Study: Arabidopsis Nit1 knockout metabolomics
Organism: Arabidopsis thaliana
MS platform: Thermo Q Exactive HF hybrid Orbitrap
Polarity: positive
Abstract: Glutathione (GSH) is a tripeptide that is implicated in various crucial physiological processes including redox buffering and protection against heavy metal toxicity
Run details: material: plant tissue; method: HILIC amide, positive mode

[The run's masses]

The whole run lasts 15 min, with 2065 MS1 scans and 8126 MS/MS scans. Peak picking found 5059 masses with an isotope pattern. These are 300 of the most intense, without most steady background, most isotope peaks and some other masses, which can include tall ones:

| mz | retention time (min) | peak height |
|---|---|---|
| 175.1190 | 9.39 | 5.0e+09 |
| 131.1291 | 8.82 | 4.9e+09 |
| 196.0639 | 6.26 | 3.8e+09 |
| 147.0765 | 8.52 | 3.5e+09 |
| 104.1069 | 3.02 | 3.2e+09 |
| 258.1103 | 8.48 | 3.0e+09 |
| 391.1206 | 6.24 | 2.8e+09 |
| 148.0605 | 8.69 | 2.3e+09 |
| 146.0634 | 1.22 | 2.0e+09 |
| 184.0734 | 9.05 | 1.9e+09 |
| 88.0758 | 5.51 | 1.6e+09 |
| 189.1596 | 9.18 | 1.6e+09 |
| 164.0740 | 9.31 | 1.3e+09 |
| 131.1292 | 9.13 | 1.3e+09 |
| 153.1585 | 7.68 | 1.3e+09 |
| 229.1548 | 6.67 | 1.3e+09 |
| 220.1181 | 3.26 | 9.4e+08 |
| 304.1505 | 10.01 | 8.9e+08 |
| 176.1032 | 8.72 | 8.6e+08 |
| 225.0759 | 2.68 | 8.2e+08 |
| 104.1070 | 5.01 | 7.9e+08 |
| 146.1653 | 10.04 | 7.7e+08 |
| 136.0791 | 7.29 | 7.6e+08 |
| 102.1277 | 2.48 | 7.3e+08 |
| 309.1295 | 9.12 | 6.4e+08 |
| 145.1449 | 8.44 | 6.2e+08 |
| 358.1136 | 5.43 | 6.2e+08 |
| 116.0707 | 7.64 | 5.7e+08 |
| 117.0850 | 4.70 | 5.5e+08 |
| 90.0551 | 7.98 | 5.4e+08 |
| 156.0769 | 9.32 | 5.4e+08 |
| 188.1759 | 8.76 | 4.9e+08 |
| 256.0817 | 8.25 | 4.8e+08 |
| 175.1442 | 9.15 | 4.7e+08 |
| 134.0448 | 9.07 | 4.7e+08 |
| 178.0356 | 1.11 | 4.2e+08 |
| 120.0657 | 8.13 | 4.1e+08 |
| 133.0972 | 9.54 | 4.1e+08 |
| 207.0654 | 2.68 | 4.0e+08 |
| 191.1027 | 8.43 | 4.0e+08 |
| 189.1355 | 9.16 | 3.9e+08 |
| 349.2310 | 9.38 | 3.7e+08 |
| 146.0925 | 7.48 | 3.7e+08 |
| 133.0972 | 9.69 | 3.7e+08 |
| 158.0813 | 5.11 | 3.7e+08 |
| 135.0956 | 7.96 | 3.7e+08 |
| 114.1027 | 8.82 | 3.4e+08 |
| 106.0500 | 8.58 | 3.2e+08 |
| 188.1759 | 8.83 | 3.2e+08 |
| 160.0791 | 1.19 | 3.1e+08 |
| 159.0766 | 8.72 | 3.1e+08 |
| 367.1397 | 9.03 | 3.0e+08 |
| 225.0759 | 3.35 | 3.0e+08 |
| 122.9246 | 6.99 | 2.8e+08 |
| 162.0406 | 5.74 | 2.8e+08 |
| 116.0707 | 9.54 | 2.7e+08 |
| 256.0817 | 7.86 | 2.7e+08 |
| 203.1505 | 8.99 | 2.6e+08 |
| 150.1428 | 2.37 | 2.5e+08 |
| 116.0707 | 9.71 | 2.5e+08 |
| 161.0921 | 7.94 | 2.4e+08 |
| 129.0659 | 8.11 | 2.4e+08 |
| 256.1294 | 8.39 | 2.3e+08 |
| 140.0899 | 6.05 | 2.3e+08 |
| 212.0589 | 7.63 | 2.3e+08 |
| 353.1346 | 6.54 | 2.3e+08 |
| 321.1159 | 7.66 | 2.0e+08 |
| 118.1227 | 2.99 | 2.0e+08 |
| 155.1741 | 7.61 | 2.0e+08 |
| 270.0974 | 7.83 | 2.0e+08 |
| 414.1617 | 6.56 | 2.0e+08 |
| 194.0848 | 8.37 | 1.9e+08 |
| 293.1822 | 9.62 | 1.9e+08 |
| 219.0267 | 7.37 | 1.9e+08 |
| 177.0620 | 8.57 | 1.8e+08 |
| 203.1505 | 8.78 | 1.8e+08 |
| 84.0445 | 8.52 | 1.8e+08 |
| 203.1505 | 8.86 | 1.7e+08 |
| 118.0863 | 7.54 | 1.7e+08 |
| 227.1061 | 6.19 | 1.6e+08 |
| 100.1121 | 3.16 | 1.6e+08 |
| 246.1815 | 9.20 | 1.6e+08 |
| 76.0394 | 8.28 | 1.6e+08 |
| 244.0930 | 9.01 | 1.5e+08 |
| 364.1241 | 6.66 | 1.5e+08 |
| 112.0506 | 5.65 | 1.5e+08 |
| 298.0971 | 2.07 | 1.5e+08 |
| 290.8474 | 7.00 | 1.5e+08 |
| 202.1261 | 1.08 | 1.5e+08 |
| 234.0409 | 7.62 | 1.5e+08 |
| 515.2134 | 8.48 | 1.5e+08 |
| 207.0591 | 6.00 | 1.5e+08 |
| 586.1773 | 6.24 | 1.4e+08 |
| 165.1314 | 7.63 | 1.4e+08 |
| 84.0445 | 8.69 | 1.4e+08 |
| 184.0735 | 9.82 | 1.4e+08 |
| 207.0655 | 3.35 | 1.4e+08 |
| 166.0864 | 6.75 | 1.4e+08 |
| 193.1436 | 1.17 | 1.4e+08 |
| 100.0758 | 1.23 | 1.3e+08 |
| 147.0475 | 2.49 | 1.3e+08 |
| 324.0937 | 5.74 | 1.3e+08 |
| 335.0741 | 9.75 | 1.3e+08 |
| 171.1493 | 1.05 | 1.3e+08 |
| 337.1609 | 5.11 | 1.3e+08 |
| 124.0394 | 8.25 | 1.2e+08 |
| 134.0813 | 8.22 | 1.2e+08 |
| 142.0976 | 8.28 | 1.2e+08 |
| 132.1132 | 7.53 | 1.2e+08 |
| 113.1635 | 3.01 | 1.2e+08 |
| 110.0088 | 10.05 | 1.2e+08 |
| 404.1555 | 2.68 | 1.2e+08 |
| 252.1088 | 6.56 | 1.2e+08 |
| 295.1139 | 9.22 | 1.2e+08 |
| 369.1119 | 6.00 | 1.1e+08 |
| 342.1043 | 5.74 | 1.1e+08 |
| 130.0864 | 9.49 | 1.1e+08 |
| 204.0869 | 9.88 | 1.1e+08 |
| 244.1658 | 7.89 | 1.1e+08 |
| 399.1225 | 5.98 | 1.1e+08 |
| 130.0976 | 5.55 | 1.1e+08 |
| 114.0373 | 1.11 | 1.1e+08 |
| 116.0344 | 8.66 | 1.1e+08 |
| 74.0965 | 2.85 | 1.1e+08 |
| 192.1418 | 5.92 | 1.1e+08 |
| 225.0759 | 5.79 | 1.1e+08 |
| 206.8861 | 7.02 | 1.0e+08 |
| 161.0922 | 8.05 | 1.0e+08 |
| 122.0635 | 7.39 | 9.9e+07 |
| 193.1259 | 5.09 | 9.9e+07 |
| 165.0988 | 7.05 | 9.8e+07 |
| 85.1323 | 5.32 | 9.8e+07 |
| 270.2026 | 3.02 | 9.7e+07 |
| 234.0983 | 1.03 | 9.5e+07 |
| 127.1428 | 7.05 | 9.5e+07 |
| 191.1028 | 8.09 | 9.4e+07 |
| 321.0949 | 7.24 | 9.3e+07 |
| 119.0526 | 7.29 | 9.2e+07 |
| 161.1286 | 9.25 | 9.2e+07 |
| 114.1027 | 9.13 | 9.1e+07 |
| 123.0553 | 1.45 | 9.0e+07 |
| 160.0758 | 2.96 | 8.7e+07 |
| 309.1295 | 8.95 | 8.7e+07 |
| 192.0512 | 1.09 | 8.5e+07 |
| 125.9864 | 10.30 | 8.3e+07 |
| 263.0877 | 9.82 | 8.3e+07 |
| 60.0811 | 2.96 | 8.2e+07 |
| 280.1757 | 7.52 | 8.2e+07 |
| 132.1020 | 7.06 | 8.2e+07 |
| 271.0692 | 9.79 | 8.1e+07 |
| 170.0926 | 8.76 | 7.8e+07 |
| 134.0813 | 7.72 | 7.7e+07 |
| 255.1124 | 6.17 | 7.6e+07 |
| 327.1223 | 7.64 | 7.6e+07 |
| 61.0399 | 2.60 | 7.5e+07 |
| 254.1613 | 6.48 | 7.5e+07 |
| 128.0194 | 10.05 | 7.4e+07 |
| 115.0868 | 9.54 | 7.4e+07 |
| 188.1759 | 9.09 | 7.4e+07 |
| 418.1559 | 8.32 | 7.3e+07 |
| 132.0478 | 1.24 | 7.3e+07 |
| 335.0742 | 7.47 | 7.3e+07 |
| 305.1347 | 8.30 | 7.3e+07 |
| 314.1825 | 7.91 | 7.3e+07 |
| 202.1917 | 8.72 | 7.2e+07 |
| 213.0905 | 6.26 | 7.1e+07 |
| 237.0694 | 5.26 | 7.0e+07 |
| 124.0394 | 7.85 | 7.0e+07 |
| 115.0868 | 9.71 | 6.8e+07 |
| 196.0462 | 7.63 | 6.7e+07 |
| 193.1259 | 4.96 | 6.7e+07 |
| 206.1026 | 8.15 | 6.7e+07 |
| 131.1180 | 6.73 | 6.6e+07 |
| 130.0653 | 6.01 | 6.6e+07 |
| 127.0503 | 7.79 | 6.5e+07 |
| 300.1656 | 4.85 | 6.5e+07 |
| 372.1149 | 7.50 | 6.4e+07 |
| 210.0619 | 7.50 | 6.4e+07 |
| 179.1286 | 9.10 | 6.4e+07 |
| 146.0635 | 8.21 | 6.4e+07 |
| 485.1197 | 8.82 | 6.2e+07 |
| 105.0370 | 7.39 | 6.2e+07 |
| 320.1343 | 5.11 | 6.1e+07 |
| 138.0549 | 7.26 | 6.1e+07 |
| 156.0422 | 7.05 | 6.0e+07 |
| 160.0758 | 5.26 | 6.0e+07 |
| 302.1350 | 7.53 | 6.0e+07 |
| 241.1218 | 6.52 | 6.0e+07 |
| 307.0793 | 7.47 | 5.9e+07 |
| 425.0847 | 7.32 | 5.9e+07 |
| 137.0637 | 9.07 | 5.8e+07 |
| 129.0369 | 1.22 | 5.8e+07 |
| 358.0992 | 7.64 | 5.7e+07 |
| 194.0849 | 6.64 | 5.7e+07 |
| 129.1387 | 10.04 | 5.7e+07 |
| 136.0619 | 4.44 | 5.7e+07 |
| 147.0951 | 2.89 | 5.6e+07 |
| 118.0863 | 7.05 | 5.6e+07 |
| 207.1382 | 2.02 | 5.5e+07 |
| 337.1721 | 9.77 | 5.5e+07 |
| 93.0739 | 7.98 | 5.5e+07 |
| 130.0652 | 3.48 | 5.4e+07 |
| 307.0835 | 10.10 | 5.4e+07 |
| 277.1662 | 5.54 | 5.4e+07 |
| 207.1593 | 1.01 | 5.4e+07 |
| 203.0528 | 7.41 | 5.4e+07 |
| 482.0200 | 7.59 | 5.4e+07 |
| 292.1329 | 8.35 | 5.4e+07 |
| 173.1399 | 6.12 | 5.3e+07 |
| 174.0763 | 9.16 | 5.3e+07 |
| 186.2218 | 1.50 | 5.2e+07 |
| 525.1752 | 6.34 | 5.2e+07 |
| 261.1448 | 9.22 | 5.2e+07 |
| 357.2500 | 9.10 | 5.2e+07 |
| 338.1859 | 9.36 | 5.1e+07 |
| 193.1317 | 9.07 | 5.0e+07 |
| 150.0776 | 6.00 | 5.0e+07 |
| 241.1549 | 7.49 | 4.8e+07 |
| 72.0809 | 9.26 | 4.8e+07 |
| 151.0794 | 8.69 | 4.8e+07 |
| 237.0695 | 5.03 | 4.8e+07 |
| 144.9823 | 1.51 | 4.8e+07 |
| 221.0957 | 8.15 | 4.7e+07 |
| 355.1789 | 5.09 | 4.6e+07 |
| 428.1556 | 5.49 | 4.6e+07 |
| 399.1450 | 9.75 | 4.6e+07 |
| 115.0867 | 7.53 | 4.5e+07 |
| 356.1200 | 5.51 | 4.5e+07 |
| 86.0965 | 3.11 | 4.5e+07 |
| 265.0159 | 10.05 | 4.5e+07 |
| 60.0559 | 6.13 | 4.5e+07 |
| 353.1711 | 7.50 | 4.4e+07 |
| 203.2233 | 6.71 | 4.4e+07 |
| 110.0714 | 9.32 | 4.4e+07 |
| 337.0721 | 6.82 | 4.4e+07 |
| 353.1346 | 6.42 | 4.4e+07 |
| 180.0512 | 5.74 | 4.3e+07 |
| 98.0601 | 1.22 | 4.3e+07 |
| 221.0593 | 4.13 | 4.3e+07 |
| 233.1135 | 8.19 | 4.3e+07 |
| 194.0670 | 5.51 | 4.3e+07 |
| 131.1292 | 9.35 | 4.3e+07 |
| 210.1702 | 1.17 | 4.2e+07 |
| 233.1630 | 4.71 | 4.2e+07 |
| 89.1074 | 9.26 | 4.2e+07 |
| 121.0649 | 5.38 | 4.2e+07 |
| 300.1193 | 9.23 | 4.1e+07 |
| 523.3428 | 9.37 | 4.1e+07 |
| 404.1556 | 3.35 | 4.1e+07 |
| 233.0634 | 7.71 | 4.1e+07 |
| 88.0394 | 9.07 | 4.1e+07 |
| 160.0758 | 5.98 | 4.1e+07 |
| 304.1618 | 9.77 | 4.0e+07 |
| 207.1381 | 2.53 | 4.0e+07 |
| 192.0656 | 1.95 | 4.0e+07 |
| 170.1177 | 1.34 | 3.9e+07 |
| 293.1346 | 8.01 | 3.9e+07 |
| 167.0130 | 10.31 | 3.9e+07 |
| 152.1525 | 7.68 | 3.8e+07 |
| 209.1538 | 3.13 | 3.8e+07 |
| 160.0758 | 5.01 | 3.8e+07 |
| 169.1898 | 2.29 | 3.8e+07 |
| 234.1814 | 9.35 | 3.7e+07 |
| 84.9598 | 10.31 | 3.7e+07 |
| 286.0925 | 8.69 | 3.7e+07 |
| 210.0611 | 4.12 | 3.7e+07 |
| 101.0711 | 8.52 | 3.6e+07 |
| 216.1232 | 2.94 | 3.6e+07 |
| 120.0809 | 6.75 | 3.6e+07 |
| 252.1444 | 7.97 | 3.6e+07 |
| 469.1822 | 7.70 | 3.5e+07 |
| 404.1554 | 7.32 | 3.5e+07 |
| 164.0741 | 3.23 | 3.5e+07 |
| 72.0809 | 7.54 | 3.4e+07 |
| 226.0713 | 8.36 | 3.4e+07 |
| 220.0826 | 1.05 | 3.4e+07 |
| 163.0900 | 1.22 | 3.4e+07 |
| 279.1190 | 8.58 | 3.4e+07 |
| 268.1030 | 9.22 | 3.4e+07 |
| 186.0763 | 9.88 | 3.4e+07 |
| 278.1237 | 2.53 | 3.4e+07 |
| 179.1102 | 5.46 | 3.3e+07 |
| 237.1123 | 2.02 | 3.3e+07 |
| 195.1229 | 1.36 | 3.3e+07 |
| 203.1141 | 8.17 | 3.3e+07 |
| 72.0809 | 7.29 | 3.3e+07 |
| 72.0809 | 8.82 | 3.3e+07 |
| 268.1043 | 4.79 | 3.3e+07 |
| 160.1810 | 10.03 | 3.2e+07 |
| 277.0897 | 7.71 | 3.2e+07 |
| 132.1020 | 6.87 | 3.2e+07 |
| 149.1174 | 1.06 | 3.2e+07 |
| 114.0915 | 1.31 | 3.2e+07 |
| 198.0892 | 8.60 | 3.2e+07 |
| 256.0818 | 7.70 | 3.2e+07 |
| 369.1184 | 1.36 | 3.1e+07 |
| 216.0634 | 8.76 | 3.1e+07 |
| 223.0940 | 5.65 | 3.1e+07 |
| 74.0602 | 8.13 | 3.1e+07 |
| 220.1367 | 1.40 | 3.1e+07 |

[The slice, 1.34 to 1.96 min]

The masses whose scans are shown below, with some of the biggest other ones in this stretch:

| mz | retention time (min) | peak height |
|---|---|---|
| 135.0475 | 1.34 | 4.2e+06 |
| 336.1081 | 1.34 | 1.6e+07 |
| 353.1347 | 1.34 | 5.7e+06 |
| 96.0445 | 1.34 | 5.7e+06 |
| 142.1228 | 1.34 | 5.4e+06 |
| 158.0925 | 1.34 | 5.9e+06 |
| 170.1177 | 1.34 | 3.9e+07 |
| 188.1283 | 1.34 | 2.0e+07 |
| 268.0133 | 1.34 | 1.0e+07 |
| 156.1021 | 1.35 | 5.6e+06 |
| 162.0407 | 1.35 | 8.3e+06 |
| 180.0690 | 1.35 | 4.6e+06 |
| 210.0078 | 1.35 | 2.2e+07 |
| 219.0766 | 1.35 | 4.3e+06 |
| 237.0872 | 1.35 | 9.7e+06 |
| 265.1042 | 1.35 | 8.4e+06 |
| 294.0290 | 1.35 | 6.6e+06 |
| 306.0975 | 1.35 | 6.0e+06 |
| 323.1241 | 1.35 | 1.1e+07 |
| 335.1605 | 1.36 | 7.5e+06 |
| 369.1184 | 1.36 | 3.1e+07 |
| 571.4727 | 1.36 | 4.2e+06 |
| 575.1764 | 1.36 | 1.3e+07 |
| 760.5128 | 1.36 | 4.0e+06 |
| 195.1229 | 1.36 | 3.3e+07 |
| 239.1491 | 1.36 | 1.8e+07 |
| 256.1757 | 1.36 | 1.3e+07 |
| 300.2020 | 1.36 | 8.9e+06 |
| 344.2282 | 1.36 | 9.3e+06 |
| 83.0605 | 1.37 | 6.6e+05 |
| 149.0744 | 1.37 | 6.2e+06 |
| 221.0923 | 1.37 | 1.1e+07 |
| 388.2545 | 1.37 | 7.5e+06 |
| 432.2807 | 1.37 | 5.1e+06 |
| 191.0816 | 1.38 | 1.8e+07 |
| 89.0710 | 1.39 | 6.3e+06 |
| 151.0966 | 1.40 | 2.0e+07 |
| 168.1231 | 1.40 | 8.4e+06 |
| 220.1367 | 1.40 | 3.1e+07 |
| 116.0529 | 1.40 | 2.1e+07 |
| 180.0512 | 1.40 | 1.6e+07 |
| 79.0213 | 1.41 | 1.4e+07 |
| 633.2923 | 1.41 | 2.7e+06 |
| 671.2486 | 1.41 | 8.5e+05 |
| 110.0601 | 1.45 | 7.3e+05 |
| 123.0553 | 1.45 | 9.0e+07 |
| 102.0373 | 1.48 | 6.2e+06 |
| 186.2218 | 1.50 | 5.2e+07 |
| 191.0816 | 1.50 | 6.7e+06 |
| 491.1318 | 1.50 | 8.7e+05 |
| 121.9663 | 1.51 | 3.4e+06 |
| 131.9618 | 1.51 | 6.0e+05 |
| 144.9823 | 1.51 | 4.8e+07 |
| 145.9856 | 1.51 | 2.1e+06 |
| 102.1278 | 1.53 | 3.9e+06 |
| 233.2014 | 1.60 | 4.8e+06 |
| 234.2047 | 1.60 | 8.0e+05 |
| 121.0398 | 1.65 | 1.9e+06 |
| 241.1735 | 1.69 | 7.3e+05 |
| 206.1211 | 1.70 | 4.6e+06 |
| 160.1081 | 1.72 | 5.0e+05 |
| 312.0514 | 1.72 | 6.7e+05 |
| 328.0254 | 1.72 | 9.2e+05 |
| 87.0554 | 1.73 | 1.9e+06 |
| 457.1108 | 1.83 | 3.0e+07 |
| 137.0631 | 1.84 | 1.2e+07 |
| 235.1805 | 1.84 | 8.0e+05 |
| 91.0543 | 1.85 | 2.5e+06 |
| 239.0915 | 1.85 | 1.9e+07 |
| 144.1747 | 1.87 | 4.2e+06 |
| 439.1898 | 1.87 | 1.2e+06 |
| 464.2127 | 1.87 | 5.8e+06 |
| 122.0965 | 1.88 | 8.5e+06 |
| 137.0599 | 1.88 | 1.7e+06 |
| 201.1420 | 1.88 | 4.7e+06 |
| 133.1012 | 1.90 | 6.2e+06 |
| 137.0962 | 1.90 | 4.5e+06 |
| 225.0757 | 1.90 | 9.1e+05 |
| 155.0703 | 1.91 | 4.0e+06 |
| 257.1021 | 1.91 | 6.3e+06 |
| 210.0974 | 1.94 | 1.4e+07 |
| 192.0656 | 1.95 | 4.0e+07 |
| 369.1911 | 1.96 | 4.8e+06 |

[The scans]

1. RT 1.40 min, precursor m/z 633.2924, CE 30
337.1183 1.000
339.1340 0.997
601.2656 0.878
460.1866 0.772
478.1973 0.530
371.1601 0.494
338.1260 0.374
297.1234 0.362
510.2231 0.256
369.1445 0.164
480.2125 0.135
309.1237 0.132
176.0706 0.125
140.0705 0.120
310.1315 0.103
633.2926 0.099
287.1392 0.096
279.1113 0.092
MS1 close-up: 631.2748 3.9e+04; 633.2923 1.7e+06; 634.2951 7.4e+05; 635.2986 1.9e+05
Tentatively C=CC1=C(C)C(Cc2[nH]c(C3c4[nH]c(CC5NC(=O)C(C)=C5CCO)c(C)c4C(=O)C3C(=O)OC)c(CCC(=O)O)c2C)NC1=O (C34H40N4O8, [M+H]+). Likely class: Tetrapyrroles and derivatives.
Ranked candidates for C34H40N4O8 [M+H]+:
C=CC1=C(C)C(Cc2[nH]c(C3c4[nH]c(CC5NC(=O)C(C)=C5CCO)c(C)c4C(=O)C3C(=O)OC)c(CCC(=O)O)c2C)NC1=O (0.67)
other (0.33)
Peak assignments:
633.2926: C34H41N4O8+ precursor
601.2656: C33H37N4O7+ (CH4O lost)
510.2231: C27H32N3O7+
480.2125: C26H30N3O6+
478.1973: C26H28N3O6+
460.1866: C26H26N3O5+
371.1601: C20H23N2O5+
369.1445: C20H21N2O5+
339.1340: C19H19N2O4+
338.1260: C19H18N2O4+•
337.1183: C19H17N2O4+
310.1315: C18H18N2O3+•
309.1237: C18H17N2O3+
297.1234: C17H17N2O3+
287.1392: C16H19N2O3+
176.0706: C10H10NO2+
140.0705: C7H10NO2+

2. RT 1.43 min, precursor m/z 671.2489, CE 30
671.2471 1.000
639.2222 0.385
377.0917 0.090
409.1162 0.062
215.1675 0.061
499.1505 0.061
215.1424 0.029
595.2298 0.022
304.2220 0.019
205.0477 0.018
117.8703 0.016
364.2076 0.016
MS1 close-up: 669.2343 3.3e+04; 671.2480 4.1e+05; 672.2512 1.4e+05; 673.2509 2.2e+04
Comes out with scan 1, and together they fit one molecule, C34H40N4O8, as [M+H]+ there and [M+K]+ here. Tentatively C=CC1=C(C)C(Cc2[nH]c(C3c4[nH]c(CC5NC(=O)C(C)=C5CCO)c(C)c4C(=O)C3C(=O)OC)c(CCC(=O)O)c2C)NC1=O (C34H40N4O8, [M+K]+). Likely class: Tetrapyrroles and derivatives. This ion alone may not settle the call.
Peak assignments:
671.2471: C34H40KN4O8+ precursor
639.2222: C33H36KN4O7+ (CH4O lost)
499.1505: C28H23N2O7+
409.1162: C20H22KN2O5+
377.0917: C22H16KN3O+•
364.2076: C15H30N3O7+
215.1675: C15H21N+•
215.1424: C15H19O+
205.0477: C6H14KO5+

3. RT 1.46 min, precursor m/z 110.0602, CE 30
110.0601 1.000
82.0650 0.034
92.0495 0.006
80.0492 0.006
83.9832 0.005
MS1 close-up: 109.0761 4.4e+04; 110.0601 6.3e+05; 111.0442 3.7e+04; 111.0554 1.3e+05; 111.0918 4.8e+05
Likely formula C6H7NO ([M+H]+, ion C6H8NO+).
Ranked candidates for C6H7NO [M+H]+:
Cn1cccc1C=O (0.11)
3-Hydroxy-2-methylpyridine, Cc1ncccc1O (0.04)
other (0.85)
Peak assignments:
110.0601: C6H8NO+ precursor
92.0495: C6H6N+ (H2O lost)
82.0650: C5H8N+ (CO lost)
80.0492: C5H6N+ (CH2O lost)

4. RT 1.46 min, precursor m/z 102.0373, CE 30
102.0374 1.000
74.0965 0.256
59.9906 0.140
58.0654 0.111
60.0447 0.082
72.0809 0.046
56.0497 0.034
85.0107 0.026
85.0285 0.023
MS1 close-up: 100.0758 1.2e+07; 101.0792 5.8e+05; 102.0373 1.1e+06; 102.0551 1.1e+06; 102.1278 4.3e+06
Likely formula C4H7NS ([M+H]+, ion C4H8NS+). The spectrum may be mixed.

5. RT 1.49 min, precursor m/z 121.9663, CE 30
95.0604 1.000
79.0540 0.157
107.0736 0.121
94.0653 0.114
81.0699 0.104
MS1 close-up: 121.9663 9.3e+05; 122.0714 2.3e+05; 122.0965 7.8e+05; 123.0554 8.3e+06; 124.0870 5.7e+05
Not annotated. The spectrum may be mixed.

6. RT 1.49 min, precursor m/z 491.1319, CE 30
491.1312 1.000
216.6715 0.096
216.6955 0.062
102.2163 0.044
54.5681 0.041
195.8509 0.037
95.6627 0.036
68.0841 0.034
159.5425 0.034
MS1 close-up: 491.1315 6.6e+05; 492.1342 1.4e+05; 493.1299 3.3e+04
Composition C22H28KO10+; not identified further. This ion alone may not settle the call.

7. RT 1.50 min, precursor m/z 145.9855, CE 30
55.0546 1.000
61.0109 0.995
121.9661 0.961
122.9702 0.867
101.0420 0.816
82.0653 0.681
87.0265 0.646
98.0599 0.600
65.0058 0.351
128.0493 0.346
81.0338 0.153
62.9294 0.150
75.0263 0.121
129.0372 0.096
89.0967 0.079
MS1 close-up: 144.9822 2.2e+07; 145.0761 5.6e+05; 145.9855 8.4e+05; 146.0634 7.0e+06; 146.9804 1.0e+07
Not annotated. The spectrum may be mixed.

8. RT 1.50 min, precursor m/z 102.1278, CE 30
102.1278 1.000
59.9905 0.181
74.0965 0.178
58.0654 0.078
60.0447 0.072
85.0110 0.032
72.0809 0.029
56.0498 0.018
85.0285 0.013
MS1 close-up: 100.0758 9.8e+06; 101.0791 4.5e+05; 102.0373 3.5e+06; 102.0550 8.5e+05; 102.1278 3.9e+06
Composition C6H16N+; not identified further. The spectrum may be mixed.

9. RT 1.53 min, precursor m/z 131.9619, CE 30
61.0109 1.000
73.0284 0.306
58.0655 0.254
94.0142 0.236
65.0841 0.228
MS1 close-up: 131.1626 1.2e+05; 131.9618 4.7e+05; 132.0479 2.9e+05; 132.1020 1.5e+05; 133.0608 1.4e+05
Unknown. The spectrum may be mixed.

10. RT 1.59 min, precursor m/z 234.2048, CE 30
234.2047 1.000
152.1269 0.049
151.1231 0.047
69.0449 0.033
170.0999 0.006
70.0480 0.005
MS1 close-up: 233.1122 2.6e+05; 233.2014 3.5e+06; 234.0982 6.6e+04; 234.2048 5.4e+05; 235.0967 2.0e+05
Composition C15H25N2+; not identified further. The selected precursor is its M+1 isotope peak.

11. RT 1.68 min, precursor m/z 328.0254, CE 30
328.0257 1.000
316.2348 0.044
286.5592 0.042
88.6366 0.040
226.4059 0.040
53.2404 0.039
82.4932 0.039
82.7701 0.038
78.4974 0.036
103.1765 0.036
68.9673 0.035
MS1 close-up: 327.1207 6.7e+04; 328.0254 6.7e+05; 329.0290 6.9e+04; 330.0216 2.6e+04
Composition C11H15KNO6S+; not identified further. This ion alone may not settle the call.

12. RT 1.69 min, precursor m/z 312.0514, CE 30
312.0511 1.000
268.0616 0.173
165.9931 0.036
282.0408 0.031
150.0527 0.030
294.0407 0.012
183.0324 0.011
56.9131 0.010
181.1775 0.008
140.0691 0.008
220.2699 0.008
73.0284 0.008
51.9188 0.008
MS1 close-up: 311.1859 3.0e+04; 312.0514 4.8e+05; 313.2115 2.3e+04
Likely formula C11H15NO6S ([M+Na]+, ion C11H15NNaO6S+). Likely class: Carboxylic acids and derivatives. This ion alone may not settle the call.
Peak assignments:
312.0511: C11H15NNaO6S+ precursor
294.0407: C11H13NNaO5S+ (H2O lost)
282.0408: C10H13NNaO5S+ (CH2O lost)
268.0616: C10H15NNaO4S+ (CO2 lost)
183.0324: C5H11O5S+
165.9931: C5H5NNaO2S+
150.0527: C6H9NNaO2+
140.0691: C5H11NNaO2+
73.0284: C3H5O2+

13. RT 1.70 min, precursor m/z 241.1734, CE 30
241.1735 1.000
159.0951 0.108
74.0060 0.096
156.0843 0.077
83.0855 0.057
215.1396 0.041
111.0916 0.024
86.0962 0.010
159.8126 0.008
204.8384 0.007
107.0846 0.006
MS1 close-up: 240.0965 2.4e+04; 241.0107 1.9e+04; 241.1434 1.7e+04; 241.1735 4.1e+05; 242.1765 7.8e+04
Best ion formula, uncertain: C13H25N2S+.
Ranked candidates for C13H24N2S [M+H]+:
N,N'-Dicyclohexylthiourea, S=C(NC1CCCCC1)NC1CCCCC1 (0.20)
8-cyclohexyl-1-thia-4,8-diazaspiro[4.5]decane, C1CCC(N2CCC3(CC2)NCCS3)CC1 (0.03)
other (0.77)
Peak assignments:
241.1735: C13H25N2S+ precursor
159.0951: C7H15N2S+ (C6H10 lost)
156.0843: C8H14NS+ (C5H11N lost)
111.0916: C6H11N2+
86.0962: C5H12N+
83.0855: C6H11+
74.0060: C2H4NS+

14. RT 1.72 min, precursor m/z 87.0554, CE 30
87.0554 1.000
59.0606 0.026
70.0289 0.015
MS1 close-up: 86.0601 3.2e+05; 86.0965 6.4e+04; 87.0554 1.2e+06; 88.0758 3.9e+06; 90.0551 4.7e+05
Likely formula C3H6N2O ([M+H]+, ion C3H7N2O+). A better scan would help confirm this.
Peak assignments:
87.0554: C3H7N2O+ precursor
70.0289: C3H4NO+ (NH3 lost)
59.0606: C2H7N2+ (CO lost)

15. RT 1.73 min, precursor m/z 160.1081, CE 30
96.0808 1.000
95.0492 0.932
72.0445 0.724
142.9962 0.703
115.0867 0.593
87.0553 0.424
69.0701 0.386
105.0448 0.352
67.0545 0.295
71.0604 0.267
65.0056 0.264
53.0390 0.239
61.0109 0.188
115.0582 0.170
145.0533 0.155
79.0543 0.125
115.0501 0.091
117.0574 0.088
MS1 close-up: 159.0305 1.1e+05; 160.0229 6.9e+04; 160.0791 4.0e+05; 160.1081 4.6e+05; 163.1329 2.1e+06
Candidate ion formulas, none certain: C6H14N3O2+ 0.37. Mass differences fit CH3NO to 115.0867. Fragments with one fitting formula: 115.0867 C5H11N2O+, 115.0501 C4H7N2O2+, 96.0808 C6H10N+, 87.0553 C3H7N2O+, 79.0543 C6H7+, 72.0445 C3H6NO+, 71.0604 C3H7N2+, 69.0701 C5H9+, 67.0545 C5H7+, 53.0390 C4H5+. The spectrum may be mixed.

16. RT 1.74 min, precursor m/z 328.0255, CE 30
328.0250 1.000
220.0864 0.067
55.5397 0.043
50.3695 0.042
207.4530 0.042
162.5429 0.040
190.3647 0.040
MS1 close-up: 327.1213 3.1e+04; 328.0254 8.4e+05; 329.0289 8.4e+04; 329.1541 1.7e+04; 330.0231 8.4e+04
Comes out with scan 12, and the two masses fit one molecule, C11H15NO6S, as [M+Na]+ there and [M+K]+ here. That would make the ion C11H15KNO6S+.

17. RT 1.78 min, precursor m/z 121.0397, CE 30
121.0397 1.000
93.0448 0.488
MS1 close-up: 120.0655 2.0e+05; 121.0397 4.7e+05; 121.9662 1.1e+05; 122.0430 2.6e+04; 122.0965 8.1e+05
Likely formula C6H4N2O ([M+H]+, ion C6H5N2O+). A better scan would help confirm this.
Peak assignments:
121.0397: C6H5N2O+ precursor
93.0448: C5H5N2+ (CO lost)

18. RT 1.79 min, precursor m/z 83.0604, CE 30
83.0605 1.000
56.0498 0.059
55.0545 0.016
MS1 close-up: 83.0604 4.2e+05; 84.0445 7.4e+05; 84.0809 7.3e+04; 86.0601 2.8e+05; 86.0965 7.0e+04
Likely formula C4H6N2 ([M+H]+, ion C4H7N2+).
Ranked candidates for C4H6N2 [M+H]+:
Fomepizole, Cc1cn[nH]c1 (0.19)
4-methylimidazole, Cc1cnc[nH]1 (0.05)
N-methylpyrazole, Cn1cccn1 (0.04)
5-methyl-1H-pyrazole, Cc1ccn[nH]1 (0.03)
1-Methylimidazole, Cn1ccnc1 (0.03)
other (0.66)
Peak assignments:
83.0605: C4H7N2+ precursor
56.0498: C3H6N+ (HCN lost)

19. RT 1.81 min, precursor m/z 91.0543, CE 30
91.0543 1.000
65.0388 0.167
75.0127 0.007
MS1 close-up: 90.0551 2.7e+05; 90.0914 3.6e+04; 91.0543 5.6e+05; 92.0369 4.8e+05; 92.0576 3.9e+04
Composition C7H7+; not identified further. A better scan would help confirm this.
Peak assignments:
91.0543: C7H7+ precursor
65.0388: C5H5+ (C2H2 lost)

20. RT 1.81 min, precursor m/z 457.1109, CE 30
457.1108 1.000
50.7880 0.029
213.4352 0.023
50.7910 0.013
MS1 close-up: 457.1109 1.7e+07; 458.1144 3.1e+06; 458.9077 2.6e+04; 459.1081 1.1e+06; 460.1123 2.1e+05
Best ion formula, uncertain: C21H22NaO10+. A better scan would help confirm this.

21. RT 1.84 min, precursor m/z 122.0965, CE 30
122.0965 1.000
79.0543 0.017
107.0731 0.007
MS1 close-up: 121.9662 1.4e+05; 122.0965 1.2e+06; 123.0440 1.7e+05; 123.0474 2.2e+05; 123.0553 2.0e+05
Likely formula C8H11N ([M+H]+, ion C8H12N+). A better scan would help confirm this.
Ranked candidates for C8H11N [M+H]+:
2,5-Xylidine, Cc1ccc(C)c(N)c1 (0.31)
3,5-Xylidine, Cc1cc(C)cc(N)c1 (0.10)
2,3-Xylidine, Cc1cccc(N)c1C (0.07)
2,4-Dimethylaniline, Cc1ccc(N)c(C)c1 (0.07)
2,4,6-Trimethylpyridine, Cc1cc(C)nc(C)c1 (0.07)
other (0.38)
Peak assignments:
122.0965: C8H12N+ precursor
107.0731: C7H9N+•
79.0543: C6H7+ (C2H5N lost)

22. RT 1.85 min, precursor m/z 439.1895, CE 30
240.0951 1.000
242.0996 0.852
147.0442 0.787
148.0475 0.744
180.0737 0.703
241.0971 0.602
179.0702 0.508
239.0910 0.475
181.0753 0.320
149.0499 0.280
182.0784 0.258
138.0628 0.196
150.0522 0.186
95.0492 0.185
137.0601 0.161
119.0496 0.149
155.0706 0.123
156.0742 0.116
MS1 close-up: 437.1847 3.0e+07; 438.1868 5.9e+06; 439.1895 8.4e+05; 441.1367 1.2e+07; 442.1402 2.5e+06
Fragments with one fitting formula: 155.0706 C8H11O3+, 137.0601 C8H9O2+, 95.0492 C6H7O+.

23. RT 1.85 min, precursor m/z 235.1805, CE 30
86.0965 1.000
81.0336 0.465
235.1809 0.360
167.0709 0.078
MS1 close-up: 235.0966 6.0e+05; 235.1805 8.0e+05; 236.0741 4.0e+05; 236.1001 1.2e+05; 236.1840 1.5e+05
Likely formula C14H22N2O ([M+H]+, ion C14H23N2O+).
Peak assignments:
235.1809: C14H23N2O+ precursor
86.0965: C5H12N+
81.0336: C5H5O+

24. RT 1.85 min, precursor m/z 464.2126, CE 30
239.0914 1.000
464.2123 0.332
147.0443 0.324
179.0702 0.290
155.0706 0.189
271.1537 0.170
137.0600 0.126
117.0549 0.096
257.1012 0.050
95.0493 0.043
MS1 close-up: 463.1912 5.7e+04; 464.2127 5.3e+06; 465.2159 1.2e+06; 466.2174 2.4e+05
Best ion formula, uncertain: C20H34NO11+.
Peak assignments:
464.2123: C20H34NO11+ precursor
271.1537: C14H23O5+
239.0914: C12H15O5+
179.0702: C10H11O3+
155.0706: C8H11O3+
147.0443: C9H7O2+
137.0600: C8H9O2+
117.0549: C5H9O3+
95.0493: C6H7O+

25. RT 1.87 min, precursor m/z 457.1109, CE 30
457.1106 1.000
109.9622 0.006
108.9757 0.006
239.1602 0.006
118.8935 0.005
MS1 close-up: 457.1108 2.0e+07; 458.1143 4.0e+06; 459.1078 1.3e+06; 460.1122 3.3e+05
Best ion formula, uncertain: C21H22NaO10+. A better scan would help confirm this.

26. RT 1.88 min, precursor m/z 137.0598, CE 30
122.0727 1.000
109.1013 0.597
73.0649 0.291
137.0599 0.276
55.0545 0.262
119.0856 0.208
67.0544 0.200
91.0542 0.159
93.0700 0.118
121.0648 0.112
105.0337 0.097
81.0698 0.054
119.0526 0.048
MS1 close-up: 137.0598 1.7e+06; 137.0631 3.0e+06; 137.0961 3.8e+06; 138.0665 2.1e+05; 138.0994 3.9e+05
Likely formula C8H8O2 ([M+H]+, ion C8H9O2+). The spectrum may be mixed.

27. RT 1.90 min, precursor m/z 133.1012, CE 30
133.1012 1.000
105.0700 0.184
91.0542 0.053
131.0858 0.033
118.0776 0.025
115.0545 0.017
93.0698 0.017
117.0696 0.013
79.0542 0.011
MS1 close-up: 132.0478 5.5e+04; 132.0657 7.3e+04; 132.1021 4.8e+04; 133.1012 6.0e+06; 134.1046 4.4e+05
Composition C10H13+; not identified further.
Peak assignments:
133.1012: C10H13+ precursor
118.0776: C9H10+•
117.0696: C9H9+ (CH4 lost)
105.0700: C8H9+ (C2H4 lost)
93.0698: C7H9+ (C3H4 lost)
91.0542: C7H7+ (C3H6 lost)
79.0542: C6H7+ (C4H6 lost)

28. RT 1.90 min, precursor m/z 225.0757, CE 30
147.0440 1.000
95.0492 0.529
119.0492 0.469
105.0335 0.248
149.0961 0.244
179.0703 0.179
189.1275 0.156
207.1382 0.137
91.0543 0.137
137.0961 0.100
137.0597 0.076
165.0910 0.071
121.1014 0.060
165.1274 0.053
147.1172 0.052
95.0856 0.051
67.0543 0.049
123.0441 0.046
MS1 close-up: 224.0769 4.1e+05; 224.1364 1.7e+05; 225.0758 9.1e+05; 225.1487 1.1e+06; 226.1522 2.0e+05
Likely formula C11H12O5 ([M+H]+, ion C11H13O5+). The spectrum may be mixed.
Peak assignments:
179.0703: C10H11O3+ (CH2O2 lost)
147.0440: C9H7O2+ (C2H6O3 lost)
137.0961: C9H13O+ (C2O4 lost)
137.0597: C8H9O2+ (C3H4O3 lost)
123.0441: C7H7O2+
119.0492: C8H7O+
105.0335: C7H5O+
95.0856: C7H11+
95.0492: C6H7O+
91.0543: C7H7+
67.0543: C5H7+

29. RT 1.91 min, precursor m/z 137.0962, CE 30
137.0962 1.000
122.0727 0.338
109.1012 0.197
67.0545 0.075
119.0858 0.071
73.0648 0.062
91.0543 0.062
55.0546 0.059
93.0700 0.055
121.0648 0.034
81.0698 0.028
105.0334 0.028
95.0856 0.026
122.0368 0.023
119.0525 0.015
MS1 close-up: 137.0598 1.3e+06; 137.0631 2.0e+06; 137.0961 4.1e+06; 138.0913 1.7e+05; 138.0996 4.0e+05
Composition C9H13O+; not identified further.
Peak assignments:
137.0962: C9H13O+ precursor
122.0727: C8H10O+•
121.0648: C8H9O+ (CH4 lost)
119.0858: C9H11+ (H2O lost)
109.1012: C8H13+ (CO lost)
95.0856: C7H11+ (C2H2O lost)
93.0700: C7H9+ (C2H4O lost)
91.0543: C7H7+ (C2H6O lost)
81.0698: C6H9+ (C3H4O lost)
73.0648: C4H9O+ (C5H4 lost)
67.0545: C5H7+ (C4H6O lost)
55.0546: C4H7+ (C5H6O lost)

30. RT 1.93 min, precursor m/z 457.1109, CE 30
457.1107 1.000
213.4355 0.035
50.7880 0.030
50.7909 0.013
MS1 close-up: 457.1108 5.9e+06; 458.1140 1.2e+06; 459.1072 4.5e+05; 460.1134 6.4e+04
Best ion formula, uncertain: C21H22NaO10+. A better scan would help confirm this.

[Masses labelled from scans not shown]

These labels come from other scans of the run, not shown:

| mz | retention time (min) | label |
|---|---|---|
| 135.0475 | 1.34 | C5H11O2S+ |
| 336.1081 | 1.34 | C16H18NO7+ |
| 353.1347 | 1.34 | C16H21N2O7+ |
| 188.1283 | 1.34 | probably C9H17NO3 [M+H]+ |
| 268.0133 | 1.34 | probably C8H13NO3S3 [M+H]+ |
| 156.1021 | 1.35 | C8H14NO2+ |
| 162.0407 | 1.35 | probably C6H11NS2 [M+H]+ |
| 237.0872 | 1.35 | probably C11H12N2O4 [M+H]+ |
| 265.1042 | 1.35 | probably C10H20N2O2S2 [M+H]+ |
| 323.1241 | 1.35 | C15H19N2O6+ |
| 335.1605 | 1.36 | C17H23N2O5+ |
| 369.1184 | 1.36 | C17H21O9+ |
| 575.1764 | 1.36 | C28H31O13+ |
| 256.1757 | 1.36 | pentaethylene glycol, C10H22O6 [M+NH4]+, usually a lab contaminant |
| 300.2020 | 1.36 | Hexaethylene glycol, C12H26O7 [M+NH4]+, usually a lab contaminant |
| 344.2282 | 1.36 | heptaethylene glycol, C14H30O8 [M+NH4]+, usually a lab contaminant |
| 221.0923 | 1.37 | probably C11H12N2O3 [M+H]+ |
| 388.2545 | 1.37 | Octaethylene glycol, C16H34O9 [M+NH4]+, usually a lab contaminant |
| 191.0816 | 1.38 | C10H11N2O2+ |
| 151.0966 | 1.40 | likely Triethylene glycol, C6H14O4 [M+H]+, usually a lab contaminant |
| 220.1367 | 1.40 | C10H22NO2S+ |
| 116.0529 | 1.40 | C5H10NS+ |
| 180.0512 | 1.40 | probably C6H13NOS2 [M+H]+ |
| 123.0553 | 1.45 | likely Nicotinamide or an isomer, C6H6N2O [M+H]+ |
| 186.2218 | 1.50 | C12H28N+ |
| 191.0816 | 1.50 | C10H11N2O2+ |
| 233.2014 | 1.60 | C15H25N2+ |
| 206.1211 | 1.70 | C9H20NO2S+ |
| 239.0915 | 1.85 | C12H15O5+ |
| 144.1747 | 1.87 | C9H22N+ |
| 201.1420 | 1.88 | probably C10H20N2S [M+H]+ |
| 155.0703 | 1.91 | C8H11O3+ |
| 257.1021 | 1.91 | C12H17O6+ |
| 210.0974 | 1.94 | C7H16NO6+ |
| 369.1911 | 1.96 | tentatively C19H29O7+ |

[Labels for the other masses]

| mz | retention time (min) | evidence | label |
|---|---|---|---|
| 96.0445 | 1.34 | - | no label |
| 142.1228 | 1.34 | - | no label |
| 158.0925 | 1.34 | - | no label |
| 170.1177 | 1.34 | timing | probably [M+H-H2O]+ of the molecule that gives 188.1283 (C9H17NO3) |
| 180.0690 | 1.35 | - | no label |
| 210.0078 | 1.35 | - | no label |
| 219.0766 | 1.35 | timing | probably [M+H-H2O]+ of the molecule that gives 237.0872 (C11H12N2O4) |
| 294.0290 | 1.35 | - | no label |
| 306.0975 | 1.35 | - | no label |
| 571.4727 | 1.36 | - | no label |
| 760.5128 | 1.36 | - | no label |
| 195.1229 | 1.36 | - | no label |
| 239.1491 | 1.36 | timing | probably [M+H]+ of the molecule that gives 256.1757 (pentaethylene glycol), usually a lab contaminant |
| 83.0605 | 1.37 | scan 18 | probably C4H6N2 [M+H]+ |
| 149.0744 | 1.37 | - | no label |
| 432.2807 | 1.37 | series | likely an ethoxylated polymer, in a series 44.026 Da apart in neutral mass |
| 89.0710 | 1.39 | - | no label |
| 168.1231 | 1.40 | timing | probably [M+NH4]+ of the molecule that gives 151.0966 (likely Triethylene glycol), usually a lab contaminant |
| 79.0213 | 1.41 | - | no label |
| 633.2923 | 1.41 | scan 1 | tentatively C=CC1=C(C)C(Cc2[nH]c(C3c4[nH]c(CC5NC(=O)C(C)=C5CCO)c(C)c4C(=O)C3C(=O)OC)c(CCC(=O)O)c2C)NC1=O, C34H40N4O8 [M+H]+ |
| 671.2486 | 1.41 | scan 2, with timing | probably [M+K]+ of the molecule that gives 633.2923 (C34H40N4O8) |
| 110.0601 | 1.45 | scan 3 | probably C6H7NO [M+H]+ |
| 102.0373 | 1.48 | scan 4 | probably C4H7NS [M+H]+ (the spectrum may be mixed) |
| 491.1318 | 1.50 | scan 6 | probably C22H28KO10+ |
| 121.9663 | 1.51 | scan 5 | no label |
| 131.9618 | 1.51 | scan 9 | no label |
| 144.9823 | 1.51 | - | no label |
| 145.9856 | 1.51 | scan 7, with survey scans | probably an isotope peak of 144.9823 |
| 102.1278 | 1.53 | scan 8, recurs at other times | probably C6H16N+ (the spectrum may be mixed) (perhaps background, or a peak's tail) |
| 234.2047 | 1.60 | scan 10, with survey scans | probably an isotope peak of 233.2014 |
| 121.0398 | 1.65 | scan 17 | probably C6H4N2O [M+H]+ |
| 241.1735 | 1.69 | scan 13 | tentatively C13H25N2S+ |
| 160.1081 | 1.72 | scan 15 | no label |
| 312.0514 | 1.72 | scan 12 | probably C11H15NO6S [M+Na]+ |
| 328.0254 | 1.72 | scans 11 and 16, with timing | probably [M+K]+ of the molecule that gives 312.0514 (C11H15NO6S) |
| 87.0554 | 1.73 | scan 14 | probably C3H6N2O [M+H]+ |
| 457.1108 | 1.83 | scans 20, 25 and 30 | tentatively C21H22NaO10+ |
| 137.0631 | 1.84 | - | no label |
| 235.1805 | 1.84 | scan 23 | probably C14H22N2O [M+H]+ |
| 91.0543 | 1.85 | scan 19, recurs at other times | probably C7H7+ (perhaps background, or a peak's tail) |
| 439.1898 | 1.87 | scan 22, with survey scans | probably an isotope peak of 436.1815 |
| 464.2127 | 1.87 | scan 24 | tentatively C20H34NO11+ |
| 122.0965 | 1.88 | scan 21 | probably C8H11N [M+H]+ |
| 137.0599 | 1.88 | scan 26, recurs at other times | probably C8H8O2 [M+H]+ (the spectrum may be mixed) (perhaps background, or a peak's tail) |
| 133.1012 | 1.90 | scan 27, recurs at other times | C10H13+ (perhaps background, or a peak's tail) |
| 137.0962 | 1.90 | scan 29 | C9H13O+ |
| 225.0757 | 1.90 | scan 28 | probably C11H12O5 [M+H]+ (the spectrum may be mixed) |
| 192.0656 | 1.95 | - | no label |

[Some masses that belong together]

- At 1.34 min, 2 masses probably come from one molecule, C9H17NO3: 188.1283 [M+H]+ and 170.1177 [M+H-H2O]+.
- At 1.35 min, 2 masses probably come from one molecule, C11H12N2O4: 237.0872 [M+H]+ and 219.0766 [M+H-H2O]+.
- At 1.36 min, 2 masses probably come from one molecule, pentaethylene glycol (C10H22O6), usually a lab contaminant: 256.1757 [M+NH4]+ and 239.1491 [M+H]+.
- At 1.40 min, 2 masses probably come from one molecule, likely Triethylene glycol (C6H14O4), usually a lab contaminant: 151.0966 [M+H]+ and 168.1231 [M+NH4]+.
- At 1.41 min, 2 masses probably come from one molecule, tentatively C=CC1=C(C)C(Cc2[nH]c(C3c4[nH]c(CC5NC(=O)C(C)=C5CCO)c(C)c4C(=O)C3C(=O)OC)c(CCC(=O)O)c2C)NC1=O (C34H40N4O8): 633.2923 [M+H]+ and 671.2486 [M+K]+.
- At 1.72 min, 2 masses probably come from one molecule, C11H15NO6S: 312.0514 [M+Na]+ and 328.0254 [M+K]+.